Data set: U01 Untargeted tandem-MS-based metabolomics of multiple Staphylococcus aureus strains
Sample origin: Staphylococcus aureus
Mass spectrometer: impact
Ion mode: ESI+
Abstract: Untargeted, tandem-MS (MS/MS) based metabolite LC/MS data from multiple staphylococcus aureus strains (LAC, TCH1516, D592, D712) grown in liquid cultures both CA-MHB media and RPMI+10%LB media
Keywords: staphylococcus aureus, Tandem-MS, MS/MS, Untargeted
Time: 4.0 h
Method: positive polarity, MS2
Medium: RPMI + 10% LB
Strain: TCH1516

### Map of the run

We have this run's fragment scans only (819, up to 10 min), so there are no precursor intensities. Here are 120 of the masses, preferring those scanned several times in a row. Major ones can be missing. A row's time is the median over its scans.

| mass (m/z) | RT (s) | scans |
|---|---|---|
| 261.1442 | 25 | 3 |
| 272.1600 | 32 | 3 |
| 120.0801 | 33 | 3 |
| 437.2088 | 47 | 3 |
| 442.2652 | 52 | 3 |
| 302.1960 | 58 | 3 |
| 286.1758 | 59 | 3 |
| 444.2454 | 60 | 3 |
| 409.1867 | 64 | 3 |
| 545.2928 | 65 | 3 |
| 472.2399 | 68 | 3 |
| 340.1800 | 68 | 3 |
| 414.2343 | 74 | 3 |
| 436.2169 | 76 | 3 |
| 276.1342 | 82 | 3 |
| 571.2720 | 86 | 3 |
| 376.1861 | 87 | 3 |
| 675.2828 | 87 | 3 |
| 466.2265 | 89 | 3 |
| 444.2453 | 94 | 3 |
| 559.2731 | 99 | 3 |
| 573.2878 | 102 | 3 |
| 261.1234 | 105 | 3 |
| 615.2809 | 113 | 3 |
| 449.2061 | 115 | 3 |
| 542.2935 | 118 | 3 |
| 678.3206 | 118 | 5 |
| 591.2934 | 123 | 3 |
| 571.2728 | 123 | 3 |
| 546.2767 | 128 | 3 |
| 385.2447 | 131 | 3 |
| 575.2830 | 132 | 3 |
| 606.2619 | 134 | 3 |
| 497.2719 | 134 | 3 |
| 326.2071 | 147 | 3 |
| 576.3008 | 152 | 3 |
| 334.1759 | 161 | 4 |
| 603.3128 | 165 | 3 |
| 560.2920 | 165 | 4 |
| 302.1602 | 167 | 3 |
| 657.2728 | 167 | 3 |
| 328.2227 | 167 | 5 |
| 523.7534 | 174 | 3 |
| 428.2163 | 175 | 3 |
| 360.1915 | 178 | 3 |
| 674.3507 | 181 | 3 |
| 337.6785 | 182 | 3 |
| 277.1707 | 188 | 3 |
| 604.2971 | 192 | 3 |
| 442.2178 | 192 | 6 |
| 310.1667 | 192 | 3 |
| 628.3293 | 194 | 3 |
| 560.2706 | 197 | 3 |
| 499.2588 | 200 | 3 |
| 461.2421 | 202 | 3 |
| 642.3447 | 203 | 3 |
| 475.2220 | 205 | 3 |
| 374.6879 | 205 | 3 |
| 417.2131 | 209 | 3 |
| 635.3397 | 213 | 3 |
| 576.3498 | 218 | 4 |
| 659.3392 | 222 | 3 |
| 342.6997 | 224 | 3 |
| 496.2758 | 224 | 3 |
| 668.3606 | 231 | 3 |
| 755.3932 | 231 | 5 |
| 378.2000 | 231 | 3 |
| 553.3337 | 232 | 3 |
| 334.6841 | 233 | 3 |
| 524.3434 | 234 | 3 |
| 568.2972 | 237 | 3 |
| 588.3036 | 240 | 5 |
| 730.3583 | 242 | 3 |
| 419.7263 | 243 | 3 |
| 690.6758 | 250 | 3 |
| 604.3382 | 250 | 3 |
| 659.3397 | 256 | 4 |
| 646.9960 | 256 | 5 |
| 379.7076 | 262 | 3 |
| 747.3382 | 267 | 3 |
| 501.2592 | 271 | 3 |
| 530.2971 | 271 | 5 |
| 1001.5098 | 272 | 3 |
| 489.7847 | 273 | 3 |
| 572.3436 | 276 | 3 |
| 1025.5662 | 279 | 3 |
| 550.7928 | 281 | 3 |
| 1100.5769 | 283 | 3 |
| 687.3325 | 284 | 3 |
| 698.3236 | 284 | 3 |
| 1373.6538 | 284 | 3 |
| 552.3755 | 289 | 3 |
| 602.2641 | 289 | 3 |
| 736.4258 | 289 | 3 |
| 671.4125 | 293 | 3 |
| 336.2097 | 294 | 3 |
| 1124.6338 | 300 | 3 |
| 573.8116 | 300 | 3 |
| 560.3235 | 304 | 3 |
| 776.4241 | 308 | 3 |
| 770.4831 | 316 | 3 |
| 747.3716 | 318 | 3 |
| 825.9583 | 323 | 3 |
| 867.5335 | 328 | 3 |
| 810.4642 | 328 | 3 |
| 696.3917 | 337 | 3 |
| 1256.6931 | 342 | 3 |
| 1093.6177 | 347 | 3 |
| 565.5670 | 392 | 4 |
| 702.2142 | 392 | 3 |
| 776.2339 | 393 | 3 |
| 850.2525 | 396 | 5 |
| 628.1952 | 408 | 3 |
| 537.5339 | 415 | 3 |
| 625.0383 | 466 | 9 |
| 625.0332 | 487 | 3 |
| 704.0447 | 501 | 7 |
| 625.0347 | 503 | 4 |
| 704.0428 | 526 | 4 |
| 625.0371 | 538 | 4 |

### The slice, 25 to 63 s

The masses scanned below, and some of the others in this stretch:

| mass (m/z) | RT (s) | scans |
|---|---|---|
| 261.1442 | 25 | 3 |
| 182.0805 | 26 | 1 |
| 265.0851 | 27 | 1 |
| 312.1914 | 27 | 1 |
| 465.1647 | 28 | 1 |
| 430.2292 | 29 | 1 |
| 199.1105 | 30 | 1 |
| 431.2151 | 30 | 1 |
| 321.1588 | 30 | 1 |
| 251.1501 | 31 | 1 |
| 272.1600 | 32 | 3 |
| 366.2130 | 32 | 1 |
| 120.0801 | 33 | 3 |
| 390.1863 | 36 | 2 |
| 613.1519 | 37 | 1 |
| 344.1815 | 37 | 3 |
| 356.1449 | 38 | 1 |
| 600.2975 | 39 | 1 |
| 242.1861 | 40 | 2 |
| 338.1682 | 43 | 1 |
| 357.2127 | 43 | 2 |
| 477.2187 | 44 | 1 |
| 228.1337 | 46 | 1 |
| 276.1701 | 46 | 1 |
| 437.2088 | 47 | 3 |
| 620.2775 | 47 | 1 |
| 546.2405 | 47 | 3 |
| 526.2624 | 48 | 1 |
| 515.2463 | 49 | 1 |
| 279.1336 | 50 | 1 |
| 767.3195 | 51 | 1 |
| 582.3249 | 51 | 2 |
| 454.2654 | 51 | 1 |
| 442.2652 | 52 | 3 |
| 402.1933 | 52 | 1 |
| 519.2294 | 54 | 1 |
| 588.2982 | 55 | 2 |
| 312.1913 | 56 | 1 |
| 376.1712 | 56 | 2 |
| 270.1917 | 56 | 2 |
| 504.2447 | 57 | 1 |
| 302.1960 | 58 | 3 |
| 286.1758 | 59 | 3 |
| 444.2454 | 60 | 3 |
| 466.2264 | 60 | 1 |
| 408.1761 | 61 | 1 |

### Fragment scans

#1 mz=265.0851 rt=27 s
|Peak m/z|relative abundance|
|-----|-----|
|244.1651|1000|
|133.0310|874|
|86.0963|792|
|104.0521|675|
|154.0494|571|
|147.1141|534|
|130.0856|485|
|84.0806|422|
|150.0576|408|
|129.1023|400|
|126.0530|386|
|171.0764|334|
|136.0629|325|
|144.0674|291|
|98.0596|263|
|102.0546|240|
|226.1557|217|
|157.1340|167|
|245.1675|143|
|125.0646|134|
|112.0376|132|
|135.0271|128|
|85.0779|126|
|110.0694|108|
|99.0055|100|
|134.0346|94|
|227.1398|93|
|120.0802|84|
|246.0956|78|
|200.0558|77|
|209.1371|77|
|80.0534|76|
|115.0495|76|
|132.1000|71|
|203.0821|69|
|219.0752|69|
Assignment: Likely formula C9H16N2O5S ([M+H]+, ion C9H17N2O5S+). Confidence 0.92.
Chance of each structure for C9H16N2O5S [M+H]+: CSCCC(NC(=O)CC(N)C(=O)O)C(=O)O, p=14%; none of these, p=86%
Peaks: 200.0558 = C8H10NO5+; 171.0764 = C7H11N2O3+ loss of C2H6O2S; 157.1340 = C8H17N2O+; 154.0494 = C7H8NO3+; 150.0576 = C5H12NO2S+; 133.0310 = C5H9O2S+; 130.0856 = C6H12NO2+; 129.1023 = C6H13N2O+; 120.0802 = C8H10N+; 115.0495 = C4H7N2O2+; 104.0521 = C4H10NS+; 102.0546 = C4H8NO2+; 98.0596 = C5H8NO+; 86.0963 = C5H12N+; 84.0806 = C5H10N+

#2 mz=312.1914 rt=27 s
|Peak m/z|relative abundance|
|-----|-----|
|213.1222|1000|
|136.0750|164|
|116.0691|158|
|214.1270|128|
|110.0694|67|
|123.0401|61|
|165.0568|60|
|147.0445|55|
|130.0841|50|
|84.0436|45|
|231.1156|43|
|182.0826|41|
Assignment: [M+H]+ of C15H25N3O4; probably Val-pro-pro, CC(C)C(N)C(=O)N1CCCC1C(=O)N1CCCC1C(=O)O or a near isomer. Confidence 0.79.
Peaks: 213.1222 = C10H17N2O3+ loss of C5H9NO; 147.0445 = C9H7O2+; 136.0750 = C8H10NO+; 123.0401 = C2H7N2O4+; 116.0691 = C5H10NO2+; 84.0436 = C4H6NO+

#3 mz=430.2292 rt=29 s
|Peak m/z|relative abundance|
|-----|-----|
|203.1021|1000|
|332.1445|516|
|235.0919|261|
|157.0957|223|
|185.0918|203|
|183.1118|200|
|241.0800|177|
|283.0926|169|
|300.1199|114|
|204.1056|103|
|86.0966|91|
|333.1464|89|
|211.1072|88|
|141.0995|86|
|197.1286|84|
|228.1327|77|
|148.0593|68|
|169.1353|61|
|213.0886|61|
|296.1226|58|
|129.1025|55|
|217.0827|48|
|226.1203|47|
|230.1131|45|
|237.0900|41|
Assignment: Ion formula probably C18H32N5O7+. Confidence 0.54.
Peaks: 332.1445 = C13H22N3O7+ loss of C5H10N2; 296.1226 = C13H18N3O5+; 283.0926 = C12H15N2O6+; 235.0919 = C8H15N2O6+; 230.1131 = C9H16N3O4+; 228.1327 = C10H18N3O3+; 217.0827 = C8H13N2O5+; 211.1072 = C10H15N2O3+; 203.1021 = C8H15N2O4+; 197.1286 = C10H17N2O2+; 185.0918 = C8H13N2O3+; 183.1118 = C9H15N2O2+; 157.0957 = C7H13N2O2+; 148.0593 = C5H10NO4+; 129.1025 = C6H13N2O+; 86.0966 = C5H12N+

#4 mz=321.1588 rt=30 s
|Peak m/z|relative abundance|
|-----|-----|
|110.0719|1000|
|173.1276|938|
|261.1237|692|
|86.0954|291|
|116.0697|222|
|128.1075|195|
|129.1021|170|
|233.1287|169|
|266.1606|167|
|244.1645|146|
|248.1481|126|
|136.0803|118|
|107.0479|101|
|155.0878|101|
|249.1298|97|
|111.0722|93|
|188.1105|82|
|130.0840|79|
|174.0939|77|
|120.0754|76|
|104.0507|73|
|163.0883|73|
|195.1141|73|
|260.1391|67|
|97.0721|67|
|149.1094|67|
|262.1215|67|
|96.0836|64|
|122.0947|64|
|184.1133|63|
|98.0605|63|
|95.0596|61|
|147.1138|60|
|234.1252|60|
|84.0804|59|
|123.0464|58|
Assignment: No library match. No formula scored well. Fragments with one fitting formula: 128.1075 C7H14NO+, 116.0697 C5H10NO2+, 86.0954 C5H12N+, 84.0804 C5H10N+. Commonly read as 86.0954 (leucine or isoleucine immonium), though other structures fit.

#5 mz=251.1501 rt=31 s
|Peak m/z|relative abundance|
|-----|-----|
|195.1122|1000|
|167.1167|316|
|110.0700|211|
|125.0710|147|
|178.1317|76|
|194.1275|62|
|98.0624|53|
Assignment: Composition C12H19N4O2+; not identified further. Confidence 0.95. Class: Carboxylic acids and derivatives. This scan alone may not settle the call.
Peaks: 195.1122 = C10H15N2O2+ loss of C2H4N2; 194.1275 = C10H16N3O+ loss of C2H3NO; 167.1167 = C9H15N2O+ loss of C3H4N2O; 125.0710 = C6H9N2O+; 110.0700 = C5H8N3+

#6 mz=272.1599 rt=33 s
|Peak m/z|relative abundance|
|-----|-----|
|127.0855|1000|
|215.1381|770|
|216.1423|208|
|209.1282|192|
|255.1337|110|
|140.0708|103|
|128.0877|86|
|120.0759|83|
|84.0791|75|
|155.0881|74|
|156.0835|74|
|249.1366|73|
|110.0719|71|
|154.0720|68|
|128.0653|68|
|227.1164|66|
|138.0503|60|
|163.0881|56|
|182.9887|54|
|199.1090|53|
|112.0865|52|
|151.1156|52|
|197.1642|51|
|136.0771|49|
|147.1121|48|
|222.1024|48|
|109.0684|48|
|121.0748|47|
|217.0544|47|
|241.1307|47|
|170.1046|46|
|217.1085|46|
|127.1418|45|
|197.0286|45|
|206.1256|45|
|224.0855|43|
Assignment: Ion formula probably C12H22N3O4+. Confidence 0.63.
Chance of each structure for C12H21N3O4 [M+H]+: Gly-Pro-Val, CC(C)C(NC(=O)C1CCCN1C(=O)CN)C(=O)O, p=14%; none of these, p=86%
Peaks: 255.1337 = C12H19N2O4+ loss of NH3; 215.1381 = C10H19N2O3+ loss of C2H3NO; 209.1282 = C11H17N2O2+ loss of CH5NO2; 197.1642 = C11H21N2O+ loss of CHNO3; 147.1121 = C6H15N2O2+; 140.0708 = C7H10NO2+; 127.0855 = C6H11N2O+; 121.0748 = C7H9N2+; 120.0759 = C3H10N3O2+; 112.0865 = C5H10N3+; 110.0719 = C5H8N3+

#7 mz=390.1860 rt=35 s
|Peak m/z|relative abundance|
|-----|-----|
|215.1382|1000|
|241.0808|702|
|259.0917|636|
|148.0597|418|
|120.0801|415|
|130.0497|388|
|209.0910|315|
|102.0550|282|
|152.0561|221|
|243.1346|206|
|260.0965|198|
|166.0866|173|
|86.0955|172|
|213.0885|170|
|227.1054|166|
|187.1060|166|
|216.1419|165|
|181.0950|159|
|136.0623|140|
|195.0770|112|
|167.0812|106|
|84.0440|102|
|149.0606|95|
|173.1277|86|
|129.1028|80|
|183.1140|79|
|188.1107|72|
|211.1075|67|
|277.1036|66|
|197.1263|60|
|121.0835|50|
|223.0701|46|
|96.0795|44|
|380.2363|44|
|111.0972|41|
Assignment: [M+H]+ of C16H27N3O8; a weak lead is Leu-Glu-Glu, CC(C)CC(N)C(=O)NC(CCC(=O)O)C(=O)NC(CCC(=O)O)C(=O)O or something close to it. Confidence 0.50.
Chance of each structure for C16H27N3O8 [M+H]+: Leu-Glu-Glu, CC(C)CC(N)C(=O)NC(CCC(=O)O)C(=O)NC(CCC(=O)O)C(=O)O, p=7%; Ile-Glu-Glu, CCC(C)C(N)C(=O)NC(CCC(=O)O)C(=O)NC(CCC(=O)O)C(=O)O, p=5%; none of these, p=88%
Peaks: 277.1036 = C10H17N2O7+; 259.0917 = C10H15N2O6+; 243.1346 = C11H19N2O4+; 241.0808 = C10H13N2O5+; 227.1054 = C15H15O2+; 215.1382 = C10H19N2O3+; 211.1075 = C10H15N2O3+; 209.0910 = C10H13N2O3+; 197.1263 = C10H17N2O2+; 195.0770 = C9H11N2O3+; 187.1060 = C8H15N2O3+; 173.1277 = C8H17N2O2+; 167.0812 = C8H11N2O2+; 166.0866 = C9H12NO2+; 152.0561 = C4H10NO5+; 148.0597 = C5H10NO4+; 130.0497 = C5H8NO3+; 129.1028 = C6H13N2O+; 120.0801 = C8H10N+; 102.0550 = C4H8NO2+; 96.0795 = C6H10N+; 86.0955 = C5H12N+; 84.0440 = C4H6NO+

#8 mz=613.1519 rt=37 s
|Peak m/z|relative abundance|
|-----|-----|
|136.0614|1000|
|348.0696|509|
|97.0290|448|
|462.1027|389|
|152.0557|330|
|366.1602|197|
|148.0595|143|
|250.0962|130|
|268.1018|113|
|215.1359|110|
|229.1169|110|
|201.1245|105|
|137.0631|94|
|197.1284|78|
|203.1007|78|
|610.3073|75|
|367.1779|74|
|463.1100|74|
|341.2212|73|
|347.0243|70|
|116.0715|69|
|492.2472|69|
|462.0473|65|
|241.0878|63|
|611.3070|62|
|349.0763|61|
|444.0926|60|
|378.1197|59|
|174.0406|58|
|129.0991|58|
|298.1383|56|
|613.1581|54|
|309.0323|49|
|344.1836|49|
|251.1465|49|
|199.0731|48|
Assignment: Likely formula C20H25N10O11P ([M+H]+, ion C20H26N10O11P+). This scan alone may not settle the call. Confidence 0.77.
Chance of each structure for C20H25N10O11P [M+H]+: Nc1nc2c(ncn2C2OC(COP(=O)(O)OC3C(CO)OC(n4cnc5c(N)ncnc54)C3O)C(O)C2O)c(=O)[nH]1, p=14%; Nc1nc2c(ncn2C2OC(CO)C(O)C2OP(=O)(O)OCC2OC(n3cnc4c(N)ncnc43)C(O)C2O)c(=O)[nH]1, p=10%; Nc1nc2c(ncn2C2OC(CO)C(OP(=O)(O)OCC3OC(n4cnc5c(N)ncnc54)C(O)C3O)C2O)c(=O)[nH]1, p=6%; COC1OC(n2cnc3c(=O)[nH]c(N)nc32)C(O)C1OP(=O)(O)OCC1OC(n2cnc3c(N)ncnc32)C(O)C1O, p=3%; COC1OC(n2cnc3c(N)ncnc32)C(O)C1OP(=O)(O)OCC1OC(n2cnc3c(=O)[nH]c(N)nc32)C(O)C1O, p=3%; none of these, p=64%
Peaks: 341.2212 = C17H25N8+; 148.0595 = C5H10NO4+; 116.0715 = C5H10NO2+; 97.0290 = C5H5O2+

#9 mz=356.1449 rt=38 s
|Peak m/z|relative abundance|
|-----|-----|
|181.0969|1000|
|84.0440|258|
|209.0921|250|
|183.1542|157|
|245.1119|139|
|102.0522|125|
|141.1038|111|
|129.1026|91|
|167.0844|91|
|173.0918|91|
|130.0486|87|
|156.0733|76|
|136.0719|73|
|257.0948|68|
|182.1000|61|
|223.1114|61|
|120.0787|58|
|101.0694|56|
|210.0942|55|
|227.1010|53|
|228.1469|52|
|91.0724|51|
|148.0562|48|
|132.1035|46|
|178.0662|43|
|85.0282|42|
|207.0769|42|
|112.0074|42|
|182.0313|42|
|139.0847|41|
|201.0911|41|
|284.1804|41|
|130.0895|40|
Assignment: Ion formula probably C15H22N3O7+. Confidence 0.67.
Peaks: 245.1119 = C10H17N2O5+; 227.1010 = C10H15N2O4+; 209.0921 = C10H13N2O3+; 207.0769 = C10H11N2O3+; 201.0911 = C13H13O2+; 181.0969 = C9H13N2O2+; 173.0918 = C7H13N2O3+; 167.0844 = C13H11+; 136.0719 = C3H10N3O3+; 130.0486 = C5H8NO3+; 129.1026 = C6H13N2O+; 101.0694 = C4H9N2O+; 85.0282 = C4H5O2+; 84.0440 = C4H6NO+

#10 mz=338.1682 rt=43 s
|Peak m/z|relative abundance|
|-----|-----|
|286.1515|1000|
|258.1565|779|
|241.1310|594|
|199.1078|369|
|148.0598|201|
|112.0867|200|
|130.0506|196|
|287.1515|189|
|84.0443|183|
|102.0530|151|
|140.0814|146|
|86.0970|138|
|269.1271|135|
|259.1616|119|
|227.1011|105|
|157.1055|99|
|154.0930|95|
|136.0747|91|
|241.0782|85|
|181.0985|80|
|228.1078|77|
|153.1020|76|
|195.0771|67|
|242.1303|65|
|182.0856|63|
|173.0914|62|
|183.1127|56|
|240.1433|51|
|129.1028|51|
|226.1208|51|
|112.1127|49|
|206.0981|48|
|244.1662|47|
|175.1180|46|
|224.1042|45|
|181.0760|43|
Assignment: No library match. No formula scored well. Fragments with one fitting formula: 129.1028 C6H13N2O+, 86.0970 C5H12N+, 84.0443 C4H6NO+. Commonly read as 84.0443 (glutamate or glutamine fragment), though other structures fit.

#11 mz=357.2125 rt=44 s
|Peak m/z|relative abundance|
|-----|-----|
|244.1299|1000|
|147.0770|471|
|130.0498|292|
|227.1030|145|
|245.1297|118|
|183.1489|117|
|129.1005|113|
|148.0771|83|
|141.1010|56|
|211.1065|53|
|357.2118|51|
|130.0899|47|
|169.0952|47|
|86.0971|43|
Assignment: [M+H]+ of C16H28N4O5; a weak lead is Ile-Pro-Gln, CCC(C)C(N)C(=O)N1CCCC1C(=O)NC(CCC(N)=O)C(=O)O or something close to it. Confidence 0.52.
Chance of each structure for C16H28N4O5 [M+H]+: Ile-Pro-Gln, CCC(C)C(N)C(=O)N1CCCC1C(=O)NC(CCC(N)=O)C(=O)O, p=38%; Leu-Pro-Gln, CC(C)CC(N)C(=O)N1CCCC1C(=O)NC(CCC(N)=O)C(=O)O, p=20%; none of these, p=42%
Peaks: 357.2118 = C16H29N4O5+ precursor; 245.1297 = C14H17N2O2+; 227.1030 = C10H15N2O4+; 211.1065 = C10H15N2O3+; 183.1489 = C10H19N2O+; 147.0770 = C5H11N2O3+; 141.1010 = C7H13N2O+; 130.0498 = C5H8NO3+; 129.1005 = C6H13N2O+; 86.0971 = C5H12N+

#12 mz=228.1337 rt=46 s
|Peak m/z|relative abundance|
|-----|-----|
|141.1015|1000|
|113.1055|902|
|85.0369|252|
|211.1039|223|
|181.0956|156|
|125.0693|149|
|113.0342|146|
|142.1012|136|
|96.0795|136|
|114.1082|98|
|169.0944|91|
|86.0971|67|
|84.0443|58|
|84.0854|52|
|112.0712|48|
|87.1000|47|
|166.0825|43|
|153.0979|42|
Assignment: Likely formula C10H17N3O3 ([M+H]+, ion C10H18N3O3+). Confidence 0.91. Class: Carboxylic acids and derivatives. This scan alone may not settle the call.
Chance of each structure for C10H17N3O3 [M+H]+: CC(C)CC1NC(=O)C(CC(N)=O)NC1=O, p=12%; Cordycedipeptide A, CCC(C)C1NC(=O)C(CC(N)=O)NC1=O, p=12%; none of these, p=76%
Peaks: 181.0956 = C9H13N2O2+ loss of CH5NO; 141.1015 = C7H13N2O+ loss of C3H5NO2; 125.0693 = C6H9N2O+; 113.0342 = C4H5N2O2+; 96.0795 = C6H10N+; 86.0971 = C5H12N+; 84.0443 = C4H6NO+

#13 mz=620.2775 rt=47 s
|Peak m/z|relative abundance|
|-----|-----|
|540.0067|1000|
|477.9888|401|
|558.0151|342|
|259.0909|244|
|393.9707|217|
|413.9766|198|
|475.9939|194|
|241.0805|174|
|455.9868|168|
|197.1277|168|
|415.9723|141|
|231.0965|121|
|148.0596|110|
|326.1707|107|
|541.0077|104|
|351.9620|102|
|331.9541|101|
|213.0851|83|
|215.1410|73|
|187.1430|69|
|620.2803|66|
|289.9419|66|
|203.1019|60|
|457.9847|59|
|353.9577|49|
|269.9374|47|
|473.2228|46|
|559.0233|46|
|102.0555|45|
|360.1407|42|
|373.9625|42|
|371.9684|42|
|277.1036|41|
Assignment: Likely formula C25H41N5O13 ([M+H]+, ion C25H42N5O13+). Much of the strong signal is not assigned to this ion.

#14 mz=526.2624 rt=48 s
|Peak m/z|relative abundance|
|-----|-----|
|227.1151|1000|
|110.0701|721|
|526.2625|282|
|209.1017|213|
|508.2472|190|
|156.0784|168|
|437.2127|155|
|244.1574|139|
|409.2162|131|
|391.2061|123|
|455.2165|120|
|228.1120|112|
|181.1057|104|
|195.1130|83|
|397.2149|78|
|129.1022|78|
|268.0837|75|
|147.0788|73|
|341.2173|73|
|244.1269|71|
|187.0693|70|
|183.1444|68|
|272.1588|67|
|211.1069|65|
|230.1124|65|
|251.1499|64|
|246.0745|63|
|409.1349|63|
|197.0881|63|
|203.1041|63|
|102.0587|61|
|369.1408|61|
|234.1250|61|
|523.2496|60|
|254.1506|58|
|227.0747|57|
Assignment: Likely formula C22H35N7O8 ([M+H]+, ion C22H36N7O8+). Confidence 0.86. Class: Polypeptides. This scan alone may not settle the call.
Chance of each structure for C22H35N7O8 [M+H]+: CCC(C)C(NC(=O)CNC(=O)C(N)CCC(=O)O)C(=O)NC(Cc1cnc[nH]1)C(=O)NC(C)C(=O)O (in silico), p=11%; CC(C)CC(NC(=O)CNC(=O)C(N)CCC(=O)O)C(=O)NC(Cc1cnc[nH]1)C(=O)NC(C)C(=O)O, p=6%; none of these, p=83%
Peaks: 526.2625 = C22H36N7O8+ precursor; 508.2472 = C22H34N7O7+ loss of H2O; 437.2127 = C19H29N6O6+ loss of C3H7NO2; 409.2162 = C18H29N6O5+; 409.1349 = C17H21N4O8+; 228.1120 = C13H14N3O+; 203.1041 = C9H11N6+; 197.0881 = C4H13N4O5+; 195.1130 = C10H15N2O2+; 181.1057 = C7H17O5+; 129.1022 = C6H13N2O+; 110.0701 = C5H8N3+

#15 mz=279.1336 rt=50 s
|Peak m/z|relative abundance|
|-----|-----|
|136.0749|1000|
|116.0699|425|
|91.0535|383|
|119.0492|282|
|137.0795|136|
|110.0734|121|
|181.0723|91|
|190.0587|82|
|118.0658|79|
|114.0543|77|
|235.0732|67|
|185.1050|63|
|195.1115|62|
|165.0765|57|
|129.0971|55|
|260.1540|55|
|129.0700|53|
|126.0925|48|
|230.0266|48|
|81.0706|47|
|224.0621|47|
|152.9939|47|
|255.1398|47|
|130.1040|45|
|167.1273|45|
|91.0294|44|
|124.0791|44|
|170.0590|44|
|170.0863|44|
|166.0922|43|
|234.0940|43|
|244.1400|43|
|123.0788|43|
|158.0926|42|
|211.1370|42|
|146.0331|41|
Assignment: [M+H]+ of C14H18N2O4; a weak lead is tyrosyl-proline, NC(Cc1ccc(O)cc1)C(=O)N1CCCC1C(=O)O or something close to it. Confidence 0.54. Class: Carboxylic acids and derivatives.
Chance of each structure for C14H18N2O4 [M+H]+: tyrosyl-proline, NC(Cc1ccc(O)cc1)C(=O)N1CCCC1C(=O)O, p=45%; none of these, p=55%
Peaks: 195.1115 = C10H15N2O2+ loss of C4H4O2; 170.0590 = C11H8NO+; 136.0749 = C8H10NO+; 129.0700 = C10H9+; 123.0788 = C8H11O+; 119.0492 = C8H7O+; 118.0658 = C8H8N+; 116.0699 = C5H10NO2+; 114.0543 = C5H8NO2+; 91.0535 = C7H7+; 91.0294 = C5H3N2+; 81.0706 = C6H9+

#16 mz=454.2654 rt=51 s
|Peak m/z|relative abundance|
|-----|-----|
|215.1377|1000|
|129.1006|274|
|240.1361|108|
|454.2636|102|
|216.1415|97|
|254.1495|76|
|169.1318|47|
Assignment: Likely formula C21H35N5O6 ([M+H]+, ion C21H36N5O6+). Confidence 0.92. Class: Polypeptides. This scan alone may not settle the call.
Chance of each structure for C21H35N5O6 [M+H]+: CC(C)C(NC(=O)C1CCCN1C(=O)C(CCCCN)NC(=O)C1CCC(=O)N1)C(=O)O (in silico), p=20%; none of these, p=80%
Peaks: 454.2636 = C21H36N5O6+ precursor; 254.1495 = C12H20N3O3+; 215.1377 = C10H19N2O3+

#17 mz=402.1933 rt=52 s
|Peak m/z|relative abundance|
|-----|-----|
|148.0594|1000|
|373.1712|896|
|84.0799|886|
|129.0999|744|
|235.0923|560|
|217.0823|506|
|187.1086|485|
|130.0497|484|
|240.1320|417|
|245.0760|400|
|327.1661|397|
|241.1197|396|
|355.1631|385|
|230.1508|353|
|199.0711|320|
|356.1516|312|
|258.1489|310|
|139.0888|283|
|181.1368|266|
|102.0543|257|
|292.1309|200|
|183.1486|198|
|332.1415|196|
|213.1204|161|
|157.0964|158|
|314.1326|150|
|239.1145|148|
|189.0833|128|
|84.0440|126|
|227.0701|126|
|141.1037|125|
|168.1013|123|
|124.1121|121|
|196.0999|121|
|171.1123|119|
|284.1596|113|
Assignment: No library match. No formula scored well. Neutral losses: C2H6O to 356.1516. Fragments with one fitting formula: 130.0497 C5H8NO3+, 124.1121 C8H14N+, 102.0543 C4H8NO2+, 84.0799 C5H10N+, 84.0440 C4H6NO+. Commonly read as 84.0799 (lysine or pipecolate immonium), though other structures fit.

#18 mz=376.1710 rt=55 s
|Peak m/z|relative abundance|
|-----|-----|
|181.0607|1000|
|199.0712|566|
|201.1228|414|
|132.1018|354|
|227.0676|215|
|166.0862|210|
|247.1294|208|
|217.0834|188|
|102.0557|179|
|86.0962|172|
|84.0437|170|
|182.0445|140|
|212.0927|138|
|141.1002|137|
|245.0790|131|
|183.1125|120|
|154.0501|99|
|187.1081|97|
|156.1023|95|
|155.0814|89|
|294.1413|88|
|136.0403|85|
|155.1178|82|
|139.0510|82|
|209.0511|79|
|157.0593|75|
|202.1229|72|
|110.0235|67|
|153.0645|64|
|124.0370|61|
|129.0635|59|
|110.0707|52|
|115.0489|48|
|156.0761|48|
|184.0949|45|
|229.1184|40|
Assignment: [M+H]+ of C15H25N3O8; a weak lead is Glu-Asp-Leu, CC(C)CC(NC(=O)C(CC(=O)O)NC(=O)C(N)CCC(=O)O)C(=O)O or something close to it. Confidence 0.50. Class: Polypeptides.
Chance of each structure for C15H25N3O8 [M+H]+: Glu-Asp-Leu, CC(C)CC(NC(=O)C(CC(=O)O)NC(=O)C(N)CCC(=O)O)C(=O)O, p=18%; Glu-Asp-Ile, CCC(C)C(NC(=O)C(CC(=O)O)NC(=O)C(N)CCC(=O)O)C(=O)O, p=8%; none of these, p=74%
Peaks: 247.1294 = C10H19N2O5+; 245.0790 = C14H13O4+; 229.1184 = C10H17N2O4+; 212.0927 = C10H14NO4+; 202.1229 = C13H16NO+; 201.1228 = C9H17N2O3+; 199.0712 = C8H11N2O4+; 187.1081 = C8H15N2O3+; 184.0949 = C9H14NO3+; 183.1125 = C9H15N2O2+; 182.0445 = C8H8NO4+; 181.0607 = C8H9N2O3+; 166.0862 = C9H12NO2+; 157.0593 = C6H9N2O3+; 156.1023 = C8H14NO2+; 156.0761 = C6H10N3O2+; 155.1178 = C8H15N2O+; 155.0814 = C7H11N2O2+; 154.0501 = C7H8NO3+; 153.0645 = C7H9N2O2+; 139.0510 = C6H7N2O2+; 136.0403 = C7H6NO2+; 132.1018 = C6H14NO2+; 115.0489 = C4H7N2O2+; 110.0707 = C5H8N3+; 110.0235 = C5H4NO2+; 102.0557 = C4H8NO2+; 86.0962 = C5H12N+; 84.0437 = C4H6NO+

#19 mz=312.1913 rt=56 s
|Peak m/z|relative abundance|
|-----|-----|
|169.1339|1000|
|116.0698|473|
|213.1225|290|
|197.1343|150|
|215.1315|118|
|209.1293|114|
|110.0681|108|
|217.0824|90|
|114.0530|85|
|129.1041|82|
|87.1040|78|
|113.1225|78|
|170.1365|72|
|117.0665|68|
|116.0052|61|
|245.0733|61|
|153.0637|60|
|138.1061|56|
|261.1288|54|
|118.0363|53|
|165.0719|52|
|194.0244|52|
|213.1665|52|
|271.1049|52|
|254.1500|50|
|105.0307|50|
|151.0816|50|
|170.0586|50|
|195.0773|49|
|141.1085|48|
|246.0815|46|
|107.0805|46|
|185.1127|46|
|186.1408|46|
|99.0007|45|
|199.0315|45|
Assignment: Ion formula probably C15H26N3O4+. Confidence 0.60. Class: Carboxylic acids and derivatives.
Chance of each structure for C15H25N3O4 [M+H]+: Val-pro-pro, CC(C)C(N)C(=O)N1CCCC1C(=O)N1CCCC1C(=O)O, p=18%; Pro-Val-Pro, CC(C)C(NC(=O)C1CCCN1)C(=O)N1CCCC1C(=O)O, p=7%; none of these, p=75%
Peaks: 254.1500 = C12H20N3O3+ loss of C3H6O; 213.1225 = C10H17N2O3+ loss of C5H9NO; 209.1293 = C11H17N2O2+; 195.0773 = C9H11N2O3+; 170.0586 = C11H8NO+; 169.1339 = C9H17N2O+; 117.0665 = C4H9N2O2+; 116.0698 = C5H10NO2+; 107.0805 = C3H11N2O2+

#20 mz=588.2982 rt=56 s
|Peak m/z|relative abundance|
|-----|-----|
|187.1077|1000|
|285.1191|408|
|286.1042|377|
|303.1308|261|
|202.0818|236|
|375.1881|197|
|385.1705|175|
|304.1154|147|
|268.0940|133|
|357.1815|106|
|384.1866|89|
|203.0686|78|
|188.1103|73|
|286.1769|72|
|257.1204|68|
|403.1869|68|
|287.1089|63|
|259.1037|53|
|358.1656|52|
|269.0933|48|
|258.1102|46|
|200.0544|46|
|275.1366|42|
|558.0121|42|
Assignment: Ion formula probably C24H42N7O10+. Confidence 0.61.
Peaks: 403.1869 = C21H27N2O6+; 385.1705 = C16H25N4O7+; 358.1656 = C9H24N7O8+; 187.1077 = C8H15N2O3+

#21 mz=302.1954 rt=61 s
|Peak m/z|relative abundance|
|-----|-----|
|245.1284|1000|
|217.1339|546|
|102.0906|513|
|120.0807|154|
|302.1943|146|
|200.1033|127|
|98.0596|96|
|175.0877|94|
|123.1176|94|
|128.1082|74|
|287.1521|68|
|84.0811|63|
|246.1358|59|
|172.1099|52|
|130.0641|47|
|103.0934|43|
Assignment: Composition C15H28NO5+; not identified further. This scan alone may not settle the call. Much of the strong signal is not assigned to this ion.

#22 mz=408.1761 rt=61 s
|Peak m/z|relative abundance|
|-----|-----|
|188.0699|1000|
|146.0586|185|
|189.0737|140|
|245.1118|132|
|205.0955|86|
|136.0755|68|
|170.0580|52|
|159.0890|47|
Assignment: [M+H]+ of C19H25N3O7; a weak lead is Tyr-Pro-Glu, NC(Cc1ccc(O)cc1)C(=O)N1CCCC1C(=O)NC(CCC(=O)O)C(=O)O or something close to it. This scan alone may not settle the call. Confidence 0.61.
Peaks: 245.1118 = C10H17N2O5+; 205.0955 = C11H13N2O2+; 188.0699 = C11H10NO2+; 146.0586 = C9H8NO+; 136.0755 = C8H10NO+

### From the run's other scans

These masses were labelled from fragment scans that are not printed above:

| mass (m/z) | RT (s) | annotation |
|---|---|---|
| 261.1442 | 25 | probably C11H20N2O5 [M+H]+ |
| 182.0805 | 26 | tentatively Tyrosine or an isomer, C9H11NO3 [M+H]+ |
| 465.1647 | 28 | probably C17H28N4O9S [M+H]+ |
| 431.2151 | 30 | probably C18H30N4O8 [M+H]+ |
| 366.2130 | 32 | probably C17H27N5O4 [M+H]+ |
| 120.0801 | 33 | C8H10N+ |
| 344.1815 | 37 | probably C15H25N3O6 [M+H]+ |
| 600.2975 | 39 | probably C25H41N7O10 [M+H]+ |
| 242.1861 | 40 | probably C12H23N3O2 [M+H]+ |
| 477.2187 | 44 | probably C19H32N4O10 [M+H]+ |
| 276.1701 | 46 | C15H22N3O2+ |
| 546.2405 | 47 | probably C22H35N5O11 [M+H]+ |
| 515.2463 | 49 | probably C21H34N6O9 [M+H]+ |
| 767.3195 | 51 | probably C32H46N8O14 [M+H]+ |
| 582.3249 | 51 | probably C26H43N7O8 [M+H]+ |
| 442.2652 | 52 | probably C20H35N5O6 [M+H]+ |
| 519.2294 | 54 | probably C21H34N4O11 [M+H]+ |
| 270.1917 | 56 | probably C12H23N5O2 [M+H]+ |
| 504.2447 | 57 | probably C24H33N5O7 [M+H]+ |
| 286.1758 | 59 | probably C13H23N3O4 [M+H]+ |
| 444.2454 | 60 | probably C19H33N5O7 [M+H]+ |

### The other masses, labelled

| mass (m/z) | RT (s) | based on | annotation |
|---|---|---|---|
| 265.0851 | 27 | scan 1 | probably C9H16N2O5S [M+H]+ |
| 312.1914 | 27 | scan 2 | likely Val-pro-pro or an isomer, C15H25N3O4 [M+H]+ |
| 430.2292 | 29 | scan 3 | tentatively C18H32N5O7+ |
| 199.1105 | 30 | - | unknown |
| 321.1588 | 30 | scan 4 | unknown |
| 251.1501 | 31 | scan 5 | probably C12H19N4O2+ |
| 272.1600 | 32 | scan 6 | tentatively C12H22N3O4+ |
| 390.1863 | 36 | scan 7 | tentatively Leu-Glu-Glu or an isomer, C16H27N3O8 [M+H]+ |
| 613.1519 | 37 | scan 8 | probably C20H25N10O11P [M+H]+ |
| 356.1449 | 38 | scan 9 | tentatively C15H22N3O7+ |
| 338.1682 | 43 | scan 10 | unknown |
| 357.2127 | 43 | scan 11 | tentatively Ile-Pro-Gln or an isomer, C16H28N4O5 [M+H]+ |
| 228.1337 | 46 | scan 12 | probably C10H17N3O3 [M+H]+ |
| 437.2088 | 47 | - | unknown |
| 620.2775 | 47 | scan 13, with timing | probably C25H41N5O13 [M+H]+ (the spectrum may be mixed), though it may just be [M+K]+ of the molecule that gives 582.3249 (C26H43N7O8) |
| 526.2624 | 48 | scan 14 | probably C22H35N7O8 [M+H]+ |
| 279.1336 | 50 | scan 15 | tentatively tyrosyl-proline or an isomer, C14H18N2O4 [M+H]+ |
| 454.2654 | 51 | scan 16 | probably C21H35N5O6 [M+H]+ |
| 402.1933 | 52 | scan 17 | unknown |
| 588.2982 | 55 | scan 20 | tentatively C24H42N7O10+ |
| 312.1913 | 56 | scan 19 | tentatively C15H26N3O4+ |
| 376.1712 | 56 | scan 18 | tentatively Glu-Asp-Leu or an isomer, C15H25N3O8 [M+H]+ |
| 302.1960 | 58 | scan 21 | probably C15H28NO5+ (the spectrum may be mixed) |
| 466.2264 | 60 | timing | probably [M+Na]+ of the molecule that gives 444.2454 (C19H33N5O7) |
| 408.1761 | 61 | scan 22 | tentatively Tyr-Pro-Glu or an isomer, C19H25N3O7 [M+H]+ |

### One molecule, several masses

- At 60 s, 2 masses probably come from one molecule, C19H33N5O7: 444.2454 [M+H]+ and 466.2264 [M+Na]+.